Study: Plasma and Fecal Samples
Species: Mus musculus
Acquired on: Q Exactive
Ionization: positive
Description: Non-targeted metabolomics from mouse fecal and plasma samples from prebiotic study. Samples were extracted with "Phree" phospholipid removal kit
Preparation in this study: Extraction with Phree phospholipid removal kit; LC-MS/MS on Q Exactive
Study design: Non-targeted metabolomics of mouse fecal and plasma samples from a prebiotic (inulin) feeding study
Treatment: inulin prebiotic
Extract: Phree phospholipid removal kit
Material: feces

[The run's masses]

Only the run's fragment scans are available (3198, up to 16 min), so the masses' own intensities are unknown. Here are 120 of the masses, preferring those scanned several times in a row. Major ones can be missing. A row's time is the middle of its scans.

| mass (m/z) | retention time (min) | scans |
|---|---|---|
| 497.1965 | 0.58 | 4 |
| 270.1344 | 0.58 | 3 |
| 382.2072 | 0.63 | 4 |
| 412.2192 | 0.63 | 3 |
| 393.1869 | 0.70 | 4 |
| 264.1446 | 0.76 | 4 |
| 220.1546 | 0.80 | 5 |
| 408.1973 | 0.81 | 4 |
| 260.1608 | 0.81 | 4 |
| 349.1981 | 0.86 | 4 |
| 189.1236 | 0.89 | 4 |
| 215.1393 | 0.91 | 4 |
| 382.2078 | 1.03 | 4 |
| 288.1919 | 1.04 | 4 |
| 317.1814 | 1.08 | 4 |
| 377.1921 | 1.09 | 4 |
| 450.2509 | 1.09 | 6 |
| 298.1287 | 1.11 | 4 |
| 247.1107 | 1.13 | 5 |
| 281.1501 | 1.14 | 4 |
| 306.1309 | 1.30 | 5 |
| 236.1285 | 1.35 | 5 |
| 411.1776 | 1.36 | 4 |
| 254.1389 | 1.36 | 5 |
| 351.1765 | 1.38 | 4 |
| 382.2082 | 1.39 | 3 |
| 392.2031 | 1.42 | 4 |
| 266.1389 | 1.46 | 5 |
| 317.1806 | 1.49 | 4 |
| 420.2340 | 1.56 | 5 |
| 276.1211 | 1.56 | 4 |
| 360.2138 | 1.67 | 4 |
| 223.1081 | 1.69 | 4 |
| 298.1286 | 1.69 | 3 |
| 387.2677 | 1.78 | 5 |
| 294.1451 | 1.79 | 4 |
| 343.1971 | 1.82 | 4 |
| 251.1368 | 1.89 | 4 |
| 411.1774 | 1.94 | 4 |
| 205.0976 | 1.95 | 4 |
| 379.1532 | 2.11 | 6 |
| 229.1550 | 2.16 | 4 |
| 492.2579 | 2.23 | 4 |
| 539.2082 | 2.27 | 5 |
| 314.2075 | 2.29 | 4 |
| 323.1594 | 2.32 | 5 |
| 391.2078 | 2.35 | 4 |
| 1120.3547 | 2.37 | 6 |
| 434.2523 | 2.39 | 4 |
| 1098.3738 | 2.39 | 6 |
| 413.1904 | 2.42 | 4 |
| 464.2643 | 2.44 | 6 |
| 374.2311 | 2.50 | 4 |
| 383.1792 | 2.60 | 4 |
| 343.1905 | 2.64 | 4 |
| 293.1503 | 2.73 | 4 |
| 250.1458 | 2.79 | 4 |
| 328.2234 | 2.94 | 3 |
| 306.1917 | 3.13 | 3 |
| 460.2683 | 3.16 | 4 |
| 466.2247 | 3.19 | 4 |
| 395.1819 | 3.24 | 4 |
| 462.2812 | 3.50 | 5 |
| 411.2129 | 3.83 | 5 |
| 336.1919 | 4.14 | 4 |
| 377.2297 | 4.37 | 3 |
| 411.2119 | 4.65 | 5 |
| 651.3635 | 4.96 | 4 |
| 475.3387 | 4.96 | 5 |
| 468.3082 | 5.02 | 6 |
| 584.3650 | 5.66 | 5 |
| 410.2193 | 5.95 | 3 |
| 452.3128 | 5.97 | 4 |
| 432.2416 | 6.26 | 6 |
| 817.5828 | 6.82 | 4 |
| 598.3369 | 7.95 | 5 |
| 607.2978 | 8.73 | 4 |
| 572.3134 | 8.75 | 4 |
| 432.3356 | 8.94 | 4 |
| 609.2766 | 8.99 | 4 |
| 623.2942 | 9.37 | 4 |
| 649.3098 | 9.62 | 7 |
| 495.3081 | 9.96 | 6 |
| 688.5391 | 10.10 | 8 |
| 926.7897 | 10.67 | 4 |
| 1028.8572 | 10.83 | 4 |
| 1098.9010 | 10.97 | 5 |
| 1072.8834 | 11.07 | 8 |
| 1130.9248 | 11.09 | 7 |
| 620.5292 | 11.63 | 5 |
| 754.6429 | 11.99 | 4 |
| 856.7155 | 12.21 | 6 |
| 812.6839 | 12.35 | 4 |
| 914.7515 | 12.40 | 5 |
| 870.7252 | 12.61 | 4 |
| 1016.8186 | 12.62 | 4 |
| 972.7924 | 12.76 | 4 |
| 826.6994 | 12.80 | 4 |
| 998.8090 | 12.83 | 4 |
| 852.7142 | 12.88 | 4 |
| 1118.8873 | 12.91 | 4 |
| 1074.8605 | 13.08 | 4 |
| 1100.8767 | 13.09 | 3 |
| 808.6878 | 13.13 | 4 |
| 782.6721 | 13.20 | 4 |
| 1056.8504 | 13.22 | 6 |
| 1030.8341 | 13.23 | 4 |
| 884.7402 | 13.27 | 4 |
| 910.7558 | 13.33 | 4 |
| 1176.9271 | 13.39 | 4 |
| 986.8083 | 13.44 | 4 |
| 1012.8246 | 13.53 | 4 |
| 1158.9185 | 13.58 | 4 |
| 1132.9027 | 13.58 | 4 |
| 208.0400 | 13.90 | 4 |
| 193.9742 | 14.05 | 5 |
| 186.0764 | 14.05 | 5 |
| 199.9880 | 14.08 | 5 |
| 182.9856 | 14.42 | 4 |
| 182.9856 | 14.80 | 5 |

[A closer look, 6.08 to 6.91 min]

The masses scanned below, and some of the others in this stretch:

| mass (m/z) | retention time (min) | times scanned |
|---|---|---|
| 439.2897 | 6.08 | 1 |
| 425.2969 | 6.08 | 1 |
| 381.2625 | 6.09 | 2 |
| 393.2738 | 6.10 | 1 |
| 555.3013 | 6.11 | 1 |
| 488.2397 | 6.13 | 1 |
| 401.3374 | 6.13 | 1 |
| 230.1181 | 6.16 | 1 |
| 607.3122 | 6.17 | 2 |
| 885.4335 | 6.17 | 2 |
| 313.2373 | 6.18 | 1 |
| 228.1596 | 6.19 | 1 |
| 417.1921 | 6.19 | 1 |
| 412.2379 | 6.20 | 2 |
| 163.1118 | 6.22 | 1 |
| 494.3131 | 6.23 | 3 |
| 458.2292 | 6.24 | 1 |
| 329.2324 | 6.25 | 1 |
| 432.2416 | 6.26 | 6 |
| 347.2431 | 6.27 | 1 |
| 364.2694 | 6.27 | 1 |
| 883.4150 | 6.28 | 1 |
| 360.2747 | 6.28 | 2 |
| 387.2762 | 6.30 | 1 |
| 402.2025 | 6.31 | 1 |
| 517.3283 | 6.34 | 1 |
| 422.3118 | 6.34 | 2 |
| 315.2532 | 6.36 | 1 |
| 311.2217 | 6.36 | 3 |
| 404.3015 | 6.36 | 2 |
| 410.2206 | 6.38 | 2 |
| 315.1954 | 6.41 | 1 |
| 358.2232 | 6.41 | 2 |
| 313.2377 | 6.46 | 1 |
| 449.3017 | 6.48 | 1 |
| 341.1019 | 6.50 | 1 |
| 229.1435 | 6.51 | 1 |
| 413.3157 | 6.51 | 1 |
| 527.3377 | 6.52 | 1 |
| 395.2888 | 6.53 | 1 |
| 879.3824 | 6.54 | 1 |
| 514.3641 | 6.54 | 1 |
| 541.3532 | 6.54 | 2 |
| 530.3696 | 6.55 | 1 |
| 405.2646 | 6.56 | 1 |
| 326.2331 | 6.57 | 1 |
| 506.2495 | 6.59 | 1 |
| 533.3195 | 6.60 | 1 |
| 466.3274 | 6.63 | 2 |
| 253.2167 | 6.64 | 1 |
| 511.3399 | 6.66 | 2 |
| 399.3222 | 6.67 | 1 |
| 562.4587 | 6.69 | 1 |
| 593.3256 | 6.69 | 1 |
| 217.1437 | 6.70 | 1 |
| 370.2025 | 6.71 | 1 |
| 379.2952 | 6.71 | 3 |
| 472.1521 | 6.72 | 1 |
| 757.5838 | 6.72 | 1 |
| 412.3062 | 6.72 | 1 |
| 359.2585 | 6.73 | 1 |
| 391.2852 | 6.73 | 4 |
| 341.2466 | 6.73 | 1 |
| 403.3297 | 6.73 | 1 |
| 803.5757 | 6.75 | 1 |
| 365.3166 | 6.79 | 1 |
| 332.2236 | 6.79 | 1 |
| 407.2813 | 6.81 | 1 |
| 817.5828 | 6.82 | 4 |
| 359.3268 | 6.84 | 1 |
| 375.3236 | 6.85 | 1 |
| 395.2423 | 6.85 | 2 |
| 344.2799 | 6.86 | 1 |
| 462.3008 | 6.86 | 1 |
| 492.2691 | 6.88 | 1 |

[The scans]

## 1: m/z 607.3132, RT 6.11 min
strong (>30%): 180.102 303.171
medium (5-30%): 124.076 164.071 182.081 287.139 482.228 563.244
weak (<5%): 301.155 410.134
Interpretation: Best ion formula, uncertain: C33H43N4O7+. Confidence 0.72.
Annotated peaks: m/z 482.228 C26H32N3O6+ | m/z 410.134 C21H20N3O6+ | m/z 303.171 C17H23N2O3+ | m/z 301.155 C17H21N2O3+ | m/z 287.139 C16H19N2O3+ | m/z 182.081 C9H12NO3+ | m/z 180.102 C10H14NO2+ | m/z 164.071 C9H10NO2+ | m/z 124.076 C7H10NO+

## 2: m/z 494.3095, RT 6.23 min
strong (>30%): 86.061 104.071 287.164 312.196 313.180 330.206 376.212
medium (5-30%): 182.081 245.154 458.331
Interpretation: Ion C27H44NO7+, likely [M+H]+ of C27H43NO7; structure open. Confidence 0.80. Likely class: Carboxylic acids and derivatives. This scan alone may not settle the call.
Annotated peaks: m/z 376.212 C21H30NO5+ | m/z 330.206 C20H28NO3+ | m/z 287.164 C18H23O3+ | m/z 245.154 C16H21O2+ | m/z 182.081 C9H12NO3+ | m/z 104.071 C4H10NO2+ | m/z 86.061 C4H8NO+

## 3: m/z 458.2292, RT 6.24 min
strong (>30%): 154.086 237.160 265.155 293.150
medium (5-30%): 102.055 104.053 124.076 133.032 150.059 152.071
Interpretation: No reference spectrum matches. No formula scored well. Small ions: 154.086 C8H12NO2+, 152.071 C8H10NO2+, 124.076 C7H10NO+, 102.055 C4H8NO2+.

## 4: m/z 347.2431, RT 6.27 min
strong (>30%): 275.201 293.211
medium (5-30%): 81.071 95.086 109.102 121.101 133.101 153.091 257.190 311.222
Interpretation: Ion C18H35O6+, likely [M+H]+ of C18H34O6; structure open. Confidence 0.99.
Annotated peaks: m/z 311.222 C18H31O4+ (loss of 2 H2O) | m/z 293.211 C18H29O3+ (loss of 3 H2O) | m/z 275.201 C18H27O2+ | m/z 257.190 C18H25O+ | m/z 153.091 C9H13O2+ | m/z 133.101 C10H13+ | m/z 121.101 C9H13+ | m/z 109.102 C8H13+ | m/z 95.086 C7H11+ | m/z 81.071 C6H9+

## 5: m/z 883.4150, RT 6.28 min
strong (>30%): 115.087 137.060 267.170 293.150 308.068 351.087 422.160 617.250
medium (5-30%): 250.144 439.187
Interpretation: Best ion formula, uncertain: C48H59N4O12+. Confidence 0.63.
Annotated peaks: m/z 617.250 C34H37N2O9+ | m/z 439.187 C24H27N2O6+ | m/z 422.160 C24H24NO6+ | m/z 351.087 C20H15O6+ | m/z 308.068 C16H10N3O4+ | m/z 293.150 C15H21N2O4+ | m/z 267.170 C14H23N2O3+ | m/z 250.144 C14H20NO3+ | m/z 137.060 C8H9O2+ | m/z 115.087 C5H11N2O+

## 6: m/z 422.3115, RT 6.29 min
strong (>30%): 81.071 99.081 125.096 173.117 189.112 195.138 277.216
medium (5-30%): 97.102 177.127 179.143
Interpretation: Likely the lipid MG 18:1;O3 (C21H40O7, [M+NH4]+). Confidence 0.83.
Annotated peaks: m/z 277.216 C18H29O2+ | m/z 195.138 C12H19O2+ | m/z 189.112 C9H17O4+ | m/z 179.143 C12H19O+ | m/z 177.127 C12H17O+ | m/z 173.117 C9H17O3+ | m/z 125.096 C8H13O+ | m/z 99.081 C6H11O+ | m/z 97.102 C7H13+ | m/z 81.071 C6H9+

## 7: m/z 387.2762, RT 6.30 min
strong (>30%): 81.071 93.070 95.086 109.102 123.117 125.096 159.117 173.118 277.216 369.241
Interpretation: Appears at about the same time as scan 6, and the two masses fit one molecule, C21H40O7, as [M+NH4]+ there and [M+H-H2O]+ here. The ion is then C21H39O6+.
Annotated peaks: m/z 277.216 C18H29O2+ | m/z 173.118 C9H17O3+ | m/z 159.117 C12H15+ | m/z 125.096 C8H13O+ | m/z 123.117 C9H15+ | m/z 109.102 C8H13+ | m/z 95.086 C7H11+ | m/z 93.070 C7H9+ | m/z 81.071 C6H9+

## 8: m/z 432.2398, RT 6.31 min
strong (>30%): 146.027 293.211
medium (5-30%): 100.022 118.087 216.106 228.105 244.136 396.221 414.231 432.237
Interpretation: Ion C21H38NO6S+, likely [M+H]+ of C21H37NO6S; structure open. This scan alone may not settle the call. Confidence 0.84.
Annotated peaks: m/z 414.231 C21H36NO5S+ (loss of H2O) | m/z 396.221 C21H34NO4S+ (loss of 2 H2O) | m/z 293.211 C18H29O3+ | m/z 244.136 C12H22NO2S+ | m/z 228.105 C11H18NO2S+ | m/z 216.106 C10H18NO2S+ | m/z 146.027 C5H8NO2S+ | m/z 118.087 C5H12NO2+ | m/z 100.022 C4H6NS+
Candidates for C21H37NO6S [M+H]+, with the chance of each: 0.10 CCCCCC(O)C(C=CC(=O)CCCCCCCC(=O)O)SCC(N)C(=O)O (in silico) | 0.06 CCCCCC1OC1C(CC(=O)CCCCCCCC(=O)O)SCC(N)C(=O)O (in silico) | 0.84 not listed

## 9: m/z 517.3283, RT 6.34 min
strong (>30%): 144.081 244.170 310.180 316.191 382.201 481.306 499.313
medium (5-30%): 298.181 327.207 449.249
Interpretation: Best ion formula, uncertain: C29H45N2O6+. The call may need more than this one scan. Confidence 0.63.
Annotated peaks: m/z 481.306 C29H41N2O4+ (loss of 2 H2O) | m/z 327.207 C20H27N2O2+ | m/z 316.191 C19H26NO3+ | m/z 310.180 C20H24NO2+ | m/z 298.181 C19H24NO2+ | m/z 244.170 C16H22NO+ | m/z 144.081 C10H10N+

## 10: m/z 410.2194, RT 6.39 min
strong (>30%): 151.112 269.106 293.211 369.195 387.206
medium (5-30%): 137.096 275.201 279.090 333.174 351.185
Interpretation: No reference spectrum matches. No formula scored well. Small ions: 151.112 C10H15O+, 137.096 C9H13O+.

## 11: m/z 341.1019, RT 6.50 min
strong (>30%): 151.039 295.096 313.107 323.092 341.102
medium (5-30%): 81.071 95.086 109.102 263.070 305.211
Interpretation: The ion is C19H17O6+. Confidence 0.99.
Annotated peaks: m/z 341.102 C19H17O6+ precursor | m/z 323.092 C19H15O5+ (loss of H2O) | m/z 313.107 C18H17O5+ (loss of CO) | m/z 295.096 C18H15O4+ (loss of CH2O2) | m/z 263.070 C17H11O3+ (loss of C2H6O3) | m/z 151.039 C8H7O3+ | m/z 95.086 C7H11+ | m/z 81.071 C6H9+

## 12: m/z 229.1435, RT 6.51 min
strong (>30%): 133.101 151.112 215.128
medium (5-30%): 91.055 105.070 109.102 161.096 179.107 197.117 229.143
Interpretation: Ion C12H21O4+, likely [M+H]+ of C12H20O4; structure open. Confidence 0.99.
Annotated peaks: m/z 229.143 C12H21O4+ precursor | m/z 215.128 C11H19O4+ (loss of CH2) | m/z 197.117 C11H17O3+ (loss of CH4O) | m/z 179.107 C11H15O2+ | m/z 161.096 C11H13O+ | m/z 151.112 C10H15O+ (loss of C2H6O3) | m/z 133.101 C10H13+ | m/z 109.102 C8H13+ | m/z 105.070 C8H9+ | m/z 91.055 C7H7+

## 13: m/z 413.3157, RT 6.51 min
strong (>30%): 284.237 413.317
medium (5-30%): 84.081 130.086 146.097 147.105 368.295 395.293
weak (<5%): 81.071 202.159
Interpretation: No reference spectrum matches. Candidate ion formulas, none certain: C26H41N2O2+, score 0.46. Losses from the precursor: CH3NO to 368.295. Small ions: 146.097 C10H12N+, 130.086 C6H12NO2+, 84.081 C5H10N+, 81.071 C6H9+. Commonly read as 84.081 (lysine or pipecolate immonium), though other structures fit.

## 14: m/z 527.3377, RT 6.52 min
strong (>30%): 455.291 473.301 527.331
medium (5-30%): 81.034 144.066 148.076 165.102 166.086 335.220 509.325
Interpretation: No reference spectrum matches. No formula scored well. Small ions: 165.102 C9H13N2O+, 144.066 C6H10NO3+, 81.034 C5H5O+.

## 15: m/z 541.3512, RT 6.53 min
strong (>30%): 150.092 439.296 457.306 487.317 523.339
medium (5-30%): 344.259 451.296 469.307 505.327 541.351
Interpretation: Best ion formula, uncertain: C28H49N2O8+. Another ion of the same compound would help confirm this. Confidence 0.63.
Annotated peaks: m/z 541.351 C28H49N2O8+ precursor | m/z 523.339 C28H47N2O7+ (loss of H2O) | m/z 505.327 C28H45N2O6+ (loss of 2 H2O) | m/z 487.317 C28H43N2O5+ (loss of 3 H2O) | m/z 469.307 C28H41N2O4+ | m/z 457.306 C27H41N2O4+ | m/z 451.296 C28H39N2O3+ | m/z 439.296 C27H39N2O3+ | m/z 344.259 C22H34NO2+ | m/z 150.092 C9H12NO+

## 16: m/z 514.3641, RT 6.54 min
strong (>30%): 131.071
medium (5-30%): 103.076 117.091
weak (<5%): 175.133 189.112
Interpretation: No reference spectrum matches. No formula scored well. Small ions: 131.071 C6H11O3+, 117.091 C6H13O2+, 103.076 C5H11O2+.

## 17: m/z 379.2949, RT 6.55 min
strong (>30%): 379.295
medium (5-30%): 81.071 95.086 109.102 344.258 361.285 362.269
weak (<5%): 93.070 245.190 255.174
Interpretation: The ion is C22H39N2O3+. This scan alone may not settle the call. Confidence 0.93.
Annotated peaks: m/z 379.295 C22H39N2O3+ precursor | m/z 362.269 C22H36NO3+ (loss of NH3) | m/z 361.285 C22H37N2O2+ (loss of H2O) | m/z 344.258 C22H34NO2+ (loss of H2O + NH3) | m/z 245.190 C17H25O+ | m/z 109.102 C8H13+ | m/z 95.086 C7H11+ | m/z 93.070 C7H9+ | m/z 81.071 C6H9+

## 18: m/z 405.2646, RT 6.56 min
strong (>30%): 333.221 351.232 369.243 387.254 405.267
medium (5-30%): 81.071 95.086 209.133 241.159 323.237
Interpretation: Ion C24H37O5+, likely [M+H]+ of C24H36O5; structure open. Confidence 0.85.
Annotated peaks: m/z 405.267 C24H37O5+ precursor | m/z 387.254 C24H35O4+ (loss of H2O) | m/z 369.243 C24H33O3+ (loss of 2 H2O) | m/z 351.232 C24H31O2+ (loss of 3 H2O) | m/z 333.221 C24H29O+ | m/z 323.237 C23H31O+ | m/z 241.159 C17H21O+ | m/z 209.133 C16H17+ | m/z 95.086 C7H11+ | m/z 81.071 C6H9+
Candidates for C24H36O5 [M+H]+, with the chance of each: 0.15 12alpha-hydroxy-3,7-diketocholanic acid, CC(CCC(=O)O)C1CCC2C3C(=O)CC4CC(=O)CCC4(C)C3CC(O)C12C | 0.09 3alpha,12alpha-Dihydroxy-6-oxo-5beta-chol-7-en-24-oic Acid, CC(CCC(=O)O)C1CCC2C3=CC(=O)C4CC(O)CCC4(C)C3CC(O)C21C | 0.04 6,7-diketolithocholic acid, CC(CCC(=O)O)C1CCC2C3C(=O)C(=O)C4CC(O)CCC4(C)C3CCC12C | 0.04 3alpha-Hydroxy-1,7-dioxo-5beta-cholan-24-oic Acid, CC(CCC(=O)O)C1CCC2C3C(=O)CC4CC(O)CC(=O)C4(C)C3CCC12C | 0.03 2beta,3beta-Dihydroxy-6-oxo-5alpha-chol-7-en-24-oic acid, CC(CCC(=O)O)C1CCC2C3=CC(=O)C4CC(O)C(O)CC4(C)C3CCC21C | 0.65 not listed

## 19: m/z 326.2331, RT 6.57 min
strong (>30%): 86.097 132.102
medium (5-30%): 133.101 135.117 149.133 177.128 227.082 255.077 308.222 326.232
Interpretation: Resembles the [M+H]+ spectrum of 3-hydroxylauroyl leucine (CCCCCCCCCC(O)CC(=O)NC(CC(C)C)C(=O)O, m/z 330.2639); the precursor differs by -H4. That gives C18H31NO4 ([M+H]+). The formula is firmer than the structure.
Annotated peaks: m/z 326.232 C18H32NO4+ precursor | m/z 308.222 C18H30NO3+ (loss of H2O) | m/z 177.128 C12H17O+ | m/z 132.102 C6H14NO2+ | m/z 86.097 C5H12N+

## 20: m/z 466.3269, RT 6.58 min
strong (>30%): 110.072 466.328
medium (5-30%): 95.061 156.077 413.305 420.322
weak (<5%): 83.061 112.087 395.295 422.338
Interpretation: Best ion formula, uncertain: C25H44N3O5+. Confidence 0.53.
Annotated peaks: m/z 466.328 C25H44N3O5+ precursor | m/z 422.338 C24H44N3O3+ (loss of CO2) | m/z 420.322 C24H42N3O3+ (loss of CH2O2) | m/z 413.305 C25H39N3O2+• | m/z 395.295 C25H37N3O+• | m/z 156.077 C6H10N3O2+ | m/z 112.087 C5H10N3+ | m/z 110.072 C5H8N3+ | m/z 95.061 C5H7N2+ | m/z 83.061 C4H7N2+
Candidates for C25H43N3O5 [M+H]+, with the chance of each: 0.10 O=C(O)CCCCCCCCCCCCCCCCCC(=O)NC(Cc1cnc[nH]1)C(=O)O (in silico) | 0.90 not listed

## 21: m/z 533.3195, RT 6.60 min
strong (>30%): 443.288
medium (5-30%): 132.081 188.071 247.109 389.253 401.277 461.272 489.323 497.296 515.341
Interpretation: Ion C27H46N2NaO7+, likely [M+Na]+ of C27H46N2O7; structure open. Another ion of the same compound would help confirm this. Confidence 0.73.
Annotated peaks: m/z 443.288 C24H40N2NaO4+ (loss of C3H6O3) | m/z 401.277 C22H38N2NaO3+ | m/z 247.109 C13H15N2O3+ | m/z 188.071 C11H10NO2+ | m/z 132.081 C9H10N+

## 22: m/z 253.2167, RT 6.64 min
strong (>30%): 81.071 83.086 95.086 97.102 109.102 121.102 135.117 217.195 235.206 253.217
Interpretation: The ion is C16H29O2+. Confidence 1.00. Likely class: Fatty Acyls.
Annotated peaks: m/z 253.217 C16H29O2+ precursor | m/z 235.206 C16H27O+ (loss of H2O) | m/z 217.195 C16H25+ (loss of 2 H2O) | m/z 135.117 C10H15+ | m/z 121.102 C9H13+ | m/z 109.102 C8H13+ | m/z 97.102 C7H13+ | m/z 95.086 C7H11+ | m/z 83.086 C6H11+ | m/z 81.071 C6H9+

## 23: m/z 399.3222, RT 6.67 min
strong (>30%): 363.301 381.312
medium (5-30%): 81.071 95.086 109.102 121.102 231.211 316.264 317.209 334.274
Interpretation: Ion C22H43N2O4+, likely [M+H]+ of C22H42N2O4; structure open. Confidence 0.78.
Annotated peaks: m/z 381.312 C22H41N2O3+ (loss of H2O) | m/z 363.301 C22H39N2O2+ (loss of 2 H2O) | m/z 334.274 C21H36NO2+ | m/z 316.264 C21H34NO+ | m/z 121.102 C9H13+ | m/z 109.102 C8H13+ | m/z 95.086 C7H11+ | m/z 81.071 C6H9+

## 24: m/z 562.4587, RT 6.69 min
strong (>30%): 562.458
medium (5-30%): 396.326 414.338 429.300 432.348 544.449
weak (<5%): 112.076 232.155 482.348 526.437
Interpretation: Ion C33H60N3O4+, likely [M+H]+ of C33H59N3O4; structure open. Confidence 0.88. Likely class: Steroids and steroid derivatives. This scan alone may not settle the call.
Annotated peaks: m/z 562.458 C33H60N3O4+ precursor | m/z 544.449 C33H58N3O3+ (loss of H2O) | m/z 526.437 C33H56N3O2+ (loss of 2 H2O) | m/z 432.348 C27H46NO3+ | m/z 414.338 C27H44NO2+ | m/z 232.155 C11H22NO4+ | m/z 112.076 C6H10NO+

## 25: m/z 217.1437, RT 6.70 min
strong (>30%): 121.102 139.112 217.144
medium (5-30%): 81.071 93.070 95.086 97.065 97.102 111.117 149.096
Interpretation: [M+H]+, C11H20O4, COC(=O)CCCCCCCCC(=O)O, 10-Methoxy-10-oxodecanoic acid [level 2].
Annotated peaks: m/z 217.144 C11H21O4+ precursor | m/z 149.096 C10H13O+ | m/z 139.112 C9H15O+ (loss of C2H6O3) | m/z 121.102 C9H13+ | m/z 111.117 C8H15+ | m/z 97.102 C7H13+ | m/z 97.065 C6H9O+ | m/z 95.086 C7H11+ | m/z 93.070 C7H9+ | m/z 81.071 C6H9+

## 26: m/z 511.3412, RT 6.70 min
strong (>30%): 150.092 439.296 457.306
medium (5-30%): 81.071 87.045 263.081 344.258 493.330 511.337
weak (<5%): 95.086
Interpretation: Ion C27H47N2O7+, likely [M+H]+ of C27H46N2O7; structure open. Confidence 0.77. Likely class: Fatty Acyls.
Annotated peaks: m/z 511.337 C27H47N2O7+ precursor | m/z 493.330 C27H45N2O6+ (loss of H2O) | m/z 457.306 C27H41N2O4+ (loss of 3 H2O) | m/z 439.296 C27H39N2O3+ | m/z 344.258 C22H34NO2+ | m/z 150.092 C9H12NO+ | m/z 95.086 C7H11+ | m/z 87.045 C4H7O2+ | m/z 81.071 C6H9+

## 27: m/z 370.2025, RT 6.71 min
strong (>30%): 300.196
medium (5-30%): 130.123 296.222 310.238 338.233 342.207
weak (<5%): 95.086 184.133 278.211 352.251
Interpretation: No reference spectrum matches. Candidate ion formulas, none certain: C22H28NO4+, score 0.43. Small ions: 130.123 C7H16NO+.

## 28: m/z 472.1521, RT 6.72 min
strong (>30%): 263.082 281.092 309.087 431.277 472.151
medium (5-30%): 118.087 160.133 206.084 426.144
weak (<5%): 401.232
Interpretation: Ion C26H22N3O6+, likely [M+H]+ of C26H21N3O6; structure open. Confidence 0.97.
Annotated peaks: m/z 472.151 C26H22N3O6+ precursor | m/z 426.144 C25H20N3O4+ (loss of CH2O2) | m/z 309.087 C17H13N2O4+ | m/z 281.092 C16H13N2O3+ | m/z 263.082 C16H11N2O2+
Candidates for C26H21N3O6 [M+H]+, with the chance of each: 0.19 O=C(NC(Cc1ccc(O)cc1)C(=O)O)c1cc2c([nH]c3ccccc32)c(-c2ccc(CO)o2)n1 (in silico) | 0.81 not listed

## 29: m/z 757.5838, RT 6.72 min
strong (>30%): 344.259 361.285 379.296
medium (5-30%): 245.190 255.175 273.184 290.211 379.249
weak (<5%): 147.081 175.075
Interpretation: Best ion formula, uncertain: C44H77N4O6+. Confidence 0.58.
Annotated peaks: m/z 379.296 C22H39N2O3+ | m/z 361.285 C22H37N2O2+ | m/z 344.259 C22H34NO2+ | m/z 290.211 C18H28NO2+ | m/z 255.175 C18H23O+ | m/z 245.190 C17H25O+ | m/z 175.075 C11H11O2+

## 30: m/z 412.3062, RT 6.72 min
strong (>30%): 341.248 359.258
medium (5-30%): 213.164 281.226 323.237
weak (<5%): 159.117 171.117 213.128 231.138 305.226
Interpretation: [M+NH4]+ of C23H38O5; best candidate, uncertain: Norcholic acid, CC(CC(=O)O)C1CCC2C3C(O)CC4CC(O)CCC4(C)C3CC(O)C12C. Confidence 0.53. Likely class: Steroids and steroid derivatives.
Annotated peaks: m/z 359.258 C23H35O3+ (loss of 2 H2O + NH3) | m/z 341.248 C23H33O2+ | m/z 323.237 C23H31O+ | m/z 281.226 C21H29+ | m/z 213.164 C16H21+ | m/z 213.128 C15H17O+
Candidates for C23H38O5 [M+NH4]+, with the chance of each: 0.53 Norcholic acid, CC(CC(=O)O)C1CCC2C3C(O)CC4CC(O)CCC4(C)C3CC(O)C12C | 0.08 CC(CCC(=O)O)C1CCC2C1C(O)CC1C2C(O)CC2CC(O)CCC21C | 0.05 CC(CCC(=O)O)C1CCC2C3C(O)CC4CC(O)CCC4C3CC(O)C12C | 0.04 Noravicholic acid, CC(CC(=O)O)C1C(O)CC2C3C(O)CC4CC(O)CCC4(C)C3CCC21C | 0.04 CC(CCC(=O)O)C1C(O)CC2C1CCC1C2C(O)CC2CC(O)CCC21C | 0.26 not listed

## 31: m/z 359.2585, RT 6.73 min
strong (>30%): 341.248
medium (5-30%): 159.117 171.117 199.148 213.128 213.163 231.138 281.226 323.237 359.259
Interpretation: Appears at about the same time as scan 30, and together they fit one molecule, C23H38O5, as [M+NH4]+ there and [M+H-2H2O]+ here. So this ion is probably C23H35O3+.
Annotated peaks: m/z 359.259 C23H35O3+ precursor | m/z 341.248 C23H33O2+ (loss of H2O) | m/z 323.237 C23H31O+ (loss of 2 H2O) | m/z 281.226 C21H29+ (loss of C2H6O3) | m/z 231.138 C15H19O2+ | m/z 213.163 C16H21+ | m/z 213.128 C15H17O+ | m/z 199.148 C15H19+ | m/z 171.117 C13H15+ | m/z 159.117 C12H15+

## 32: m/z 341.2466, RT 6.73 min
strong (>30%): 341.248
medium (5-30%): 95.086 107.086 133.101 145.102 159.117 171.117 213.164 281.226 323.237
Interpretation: The ion is C23H33O2+. Confidence 0.94. Likely class: Steroids and steroid derivatives.
Annotated peaks: m/z 341.248 C23H33O2+ precursor | m/z 323.237 C23H31O+ (loss of H2O) | m/z 281.226 C21H29+ (loss of C2H4O2) | m/z 213.164 C16H21+ | m/z 171.117 C13H15+ | m/z 159.117 C12H15+ | m/z 145.102 C11H13+ | m/z 133.101 C10H13+ | m/z 107.086 C8H11+ | m/z 95.086 C7H11+

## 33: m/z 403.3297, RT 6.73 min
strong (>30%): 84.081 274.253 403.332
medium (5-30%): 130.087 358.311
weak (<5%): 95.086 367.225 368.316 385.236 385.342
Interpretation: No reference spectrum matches. No formula scored well. Small ions: 130.087 C6H12NO2+, 84.081 C5H10N+. Commonly read as 84.081 (lysine or pipecolate immonium), though other structures fit.

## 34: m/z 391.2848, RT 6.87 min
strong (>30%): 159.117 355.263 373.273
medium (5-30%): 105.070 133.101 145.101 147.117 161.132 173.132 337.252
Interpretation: The ion is C24H39O4+. Confidence 1.00. Likely class: Steroids and steroid derivatives.
Annotated peaks: m/z 373.273 C24H37O3+ (loss of H2O) | m/z 355.263 C24H35O2+ (loss of 2 H2O) | m/z 337.252 C24H33O+ (loss of 3 H2O) | m/z 173.132 C13H17+ | m/z 161.132 C12H17+ | m/z 159.117 C12H15+ | m/z 147.117 C11H15+ | m/z 145.101 C11H13+ | m/z 133.101 C10H13+ | m/z 105.070 C8H9+

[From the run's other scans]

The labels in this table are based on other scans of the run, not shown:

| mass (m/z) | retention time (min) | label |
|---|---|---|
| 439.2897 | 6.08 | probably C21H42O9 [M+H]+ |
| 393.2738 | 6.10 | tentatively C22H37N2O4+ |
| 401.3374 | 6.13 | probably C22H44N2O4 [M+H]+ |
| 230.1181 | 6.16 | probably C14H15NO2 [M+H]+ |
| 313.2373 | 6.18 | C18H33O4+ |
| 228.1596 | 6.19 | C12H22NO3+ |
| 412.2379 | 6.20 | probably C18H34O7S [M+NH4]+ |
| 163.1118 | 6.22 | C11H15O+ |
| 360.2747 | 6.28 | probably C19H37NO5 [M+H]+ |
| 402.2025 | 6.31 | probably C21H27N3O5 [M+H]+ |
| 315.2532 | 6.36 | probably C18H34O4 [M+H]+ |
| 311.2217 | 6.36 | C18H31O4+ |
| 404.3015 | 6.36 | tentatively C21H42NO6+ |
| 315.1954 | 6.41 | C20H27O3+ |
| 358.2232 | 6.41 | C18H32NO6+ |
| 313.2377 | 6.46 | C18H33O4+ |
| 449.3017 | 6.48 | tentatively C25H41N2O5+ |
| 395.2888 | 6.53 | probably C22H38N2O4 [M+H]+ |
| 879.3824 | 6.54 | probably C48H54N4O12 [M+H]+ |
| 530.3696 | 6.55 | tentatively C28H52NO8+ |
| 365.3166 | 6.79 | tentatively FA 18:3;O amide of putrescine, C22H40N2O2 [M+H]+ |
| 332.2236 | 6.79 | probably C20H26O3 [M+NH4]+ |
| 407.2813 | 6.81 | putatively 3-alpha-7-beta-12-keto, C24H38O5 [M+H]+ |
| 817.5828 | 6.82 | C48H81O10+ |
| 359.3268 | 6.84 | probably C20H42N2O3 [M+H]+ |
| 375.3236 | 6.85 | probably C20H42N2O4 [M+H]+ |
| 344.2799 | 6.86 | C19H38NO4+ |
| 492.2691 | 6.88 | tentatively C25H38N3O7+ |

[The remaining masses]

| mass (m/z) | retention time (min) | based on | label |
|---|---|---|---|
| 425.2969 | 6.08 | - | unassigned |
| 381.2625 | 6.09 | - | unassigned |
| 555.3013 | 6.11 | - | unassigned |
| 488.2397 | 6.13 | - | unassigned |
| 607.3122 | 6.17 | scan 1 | tentatively C33H43N4O7+ |
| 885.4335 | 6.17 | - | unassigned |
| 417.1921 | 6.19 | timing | probably [M+Na]+ of the molecule that gives 412.2379 (C18H34O7S) |
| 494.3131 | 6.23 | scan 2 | probably C27H43NO7 [M+H]+ |
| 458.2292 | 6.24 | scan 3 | unassigned |
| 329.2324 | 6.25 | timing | probably [M+H-H2O]+ of the molecule that gives 347.2431 (C18H34O6) |
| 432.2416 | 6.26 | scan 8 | probably C21H37NO6S [M+H]+ |
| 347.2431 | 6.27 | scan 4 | probably C18H34O6 [M+H]+ |
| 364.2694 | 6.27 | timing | probably [M+NH4]+ of the molecule that gives 347.2431 (C18H34O6) |
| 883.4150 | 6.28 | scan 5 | tentatively C48H59N4O12+ |
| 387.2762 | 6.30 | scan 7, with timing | probably [M+H-H2O]+ of the molecule that gives 422.3118 (likely MG 18:1;O3) |
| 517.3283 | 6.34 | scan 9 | tentatively C29H45N2O6+ |
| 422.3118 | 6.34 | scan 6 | likely MG 18:1;O3, C21H40O7 [M+NH4]+ |
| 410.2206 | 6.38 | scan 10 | unassigned |
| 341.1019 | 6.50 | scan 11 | C19H17O6+ |
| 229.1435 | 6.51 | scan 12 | probably C12H20O4 [M+H]+ |
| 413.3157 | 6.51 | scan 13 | unassigned |
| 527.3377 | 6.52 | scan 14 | unassigned |
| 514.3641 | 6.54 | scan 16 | unassigned |
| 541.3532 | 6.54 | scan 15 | tentatively C28H49N2O8+ |
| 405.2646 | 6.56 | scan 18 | probably C24H36O5 [M+H]+ |
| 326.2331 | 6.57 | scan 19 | probably C18H31NO4 [M+H]+ |
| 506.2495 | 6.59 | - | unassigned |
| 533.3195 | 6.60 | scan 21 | probably C27H46N2O7 [M+Na]+ |
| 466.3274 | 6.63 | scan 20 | tentatively C25H44N3O5+ |
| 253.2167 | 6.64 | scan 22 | C16H29O2+ |
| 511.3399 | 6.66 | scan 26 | probably C27H46N2O7 [M+H]+ |
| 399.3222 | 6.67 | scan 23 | probably C22H42N2O4 [M+H]+ |
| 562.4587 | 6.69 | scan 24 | probably C33H59N3O4 [M+H]+ |
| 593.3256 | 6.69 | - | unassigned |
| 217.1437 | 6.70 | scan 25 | putatively 10-Methoxy-10-oxodecanoic acid, C11H20O4 [M+H]+, usually a lab contaminant |
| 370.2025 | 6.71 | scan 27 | unassigned |
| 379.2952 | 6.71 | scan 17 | probably C22H39N2O3+ |
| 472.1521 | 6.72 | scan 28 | probably C26H21N3O6 [M+H]+ |
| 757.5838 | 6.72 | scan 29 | tentatively C44H77N4O6+ |
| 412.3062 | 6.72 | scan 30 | tentatively Norcholic acid, C23H38O5 [M+NH4]+ |
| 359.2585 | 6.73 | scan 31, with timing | probably [M+H-2H2O]+ of the molecule that gives 412.3062 (tentatively Norcholic acid) |
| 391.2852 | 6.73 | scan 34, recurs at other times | C24H39O4+ (perhaps background, or a peak's tail) |
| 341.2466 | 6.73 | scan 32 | C23H33O2+ |
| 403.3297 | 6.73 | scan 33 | unassigned |
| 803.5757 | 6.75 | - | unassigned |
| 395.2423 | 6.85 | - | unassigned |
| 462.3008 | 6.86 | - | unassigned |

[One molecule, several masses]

- At 6.20 min, 2 masses probably come from one molecule, C18H34O7S: 412.2379 [M+NH4]+ and 417.1921 [M+Na]+.
- At 6.27 min, 3 masses probably come from one molecule, C18H34O6: 347.2431 [M+H]+, 364.2694 [M+NH4]+ and 329.2324 [M+H-H2O]+.
- At 6.34 min, 2 masses probably come from one molecule, likely MG 18:1;O3 (C21H40O7): 422.3118 [M+NH4]+ and 387.2762 [M+H-H2O]+.
- At 6.72 min, 2 masses probably come from one molecule, tentatively Norcholic acid (C23H38O5): 412.3062 [M+NH4]+ and 359.2585 [M+H-2H2O]+.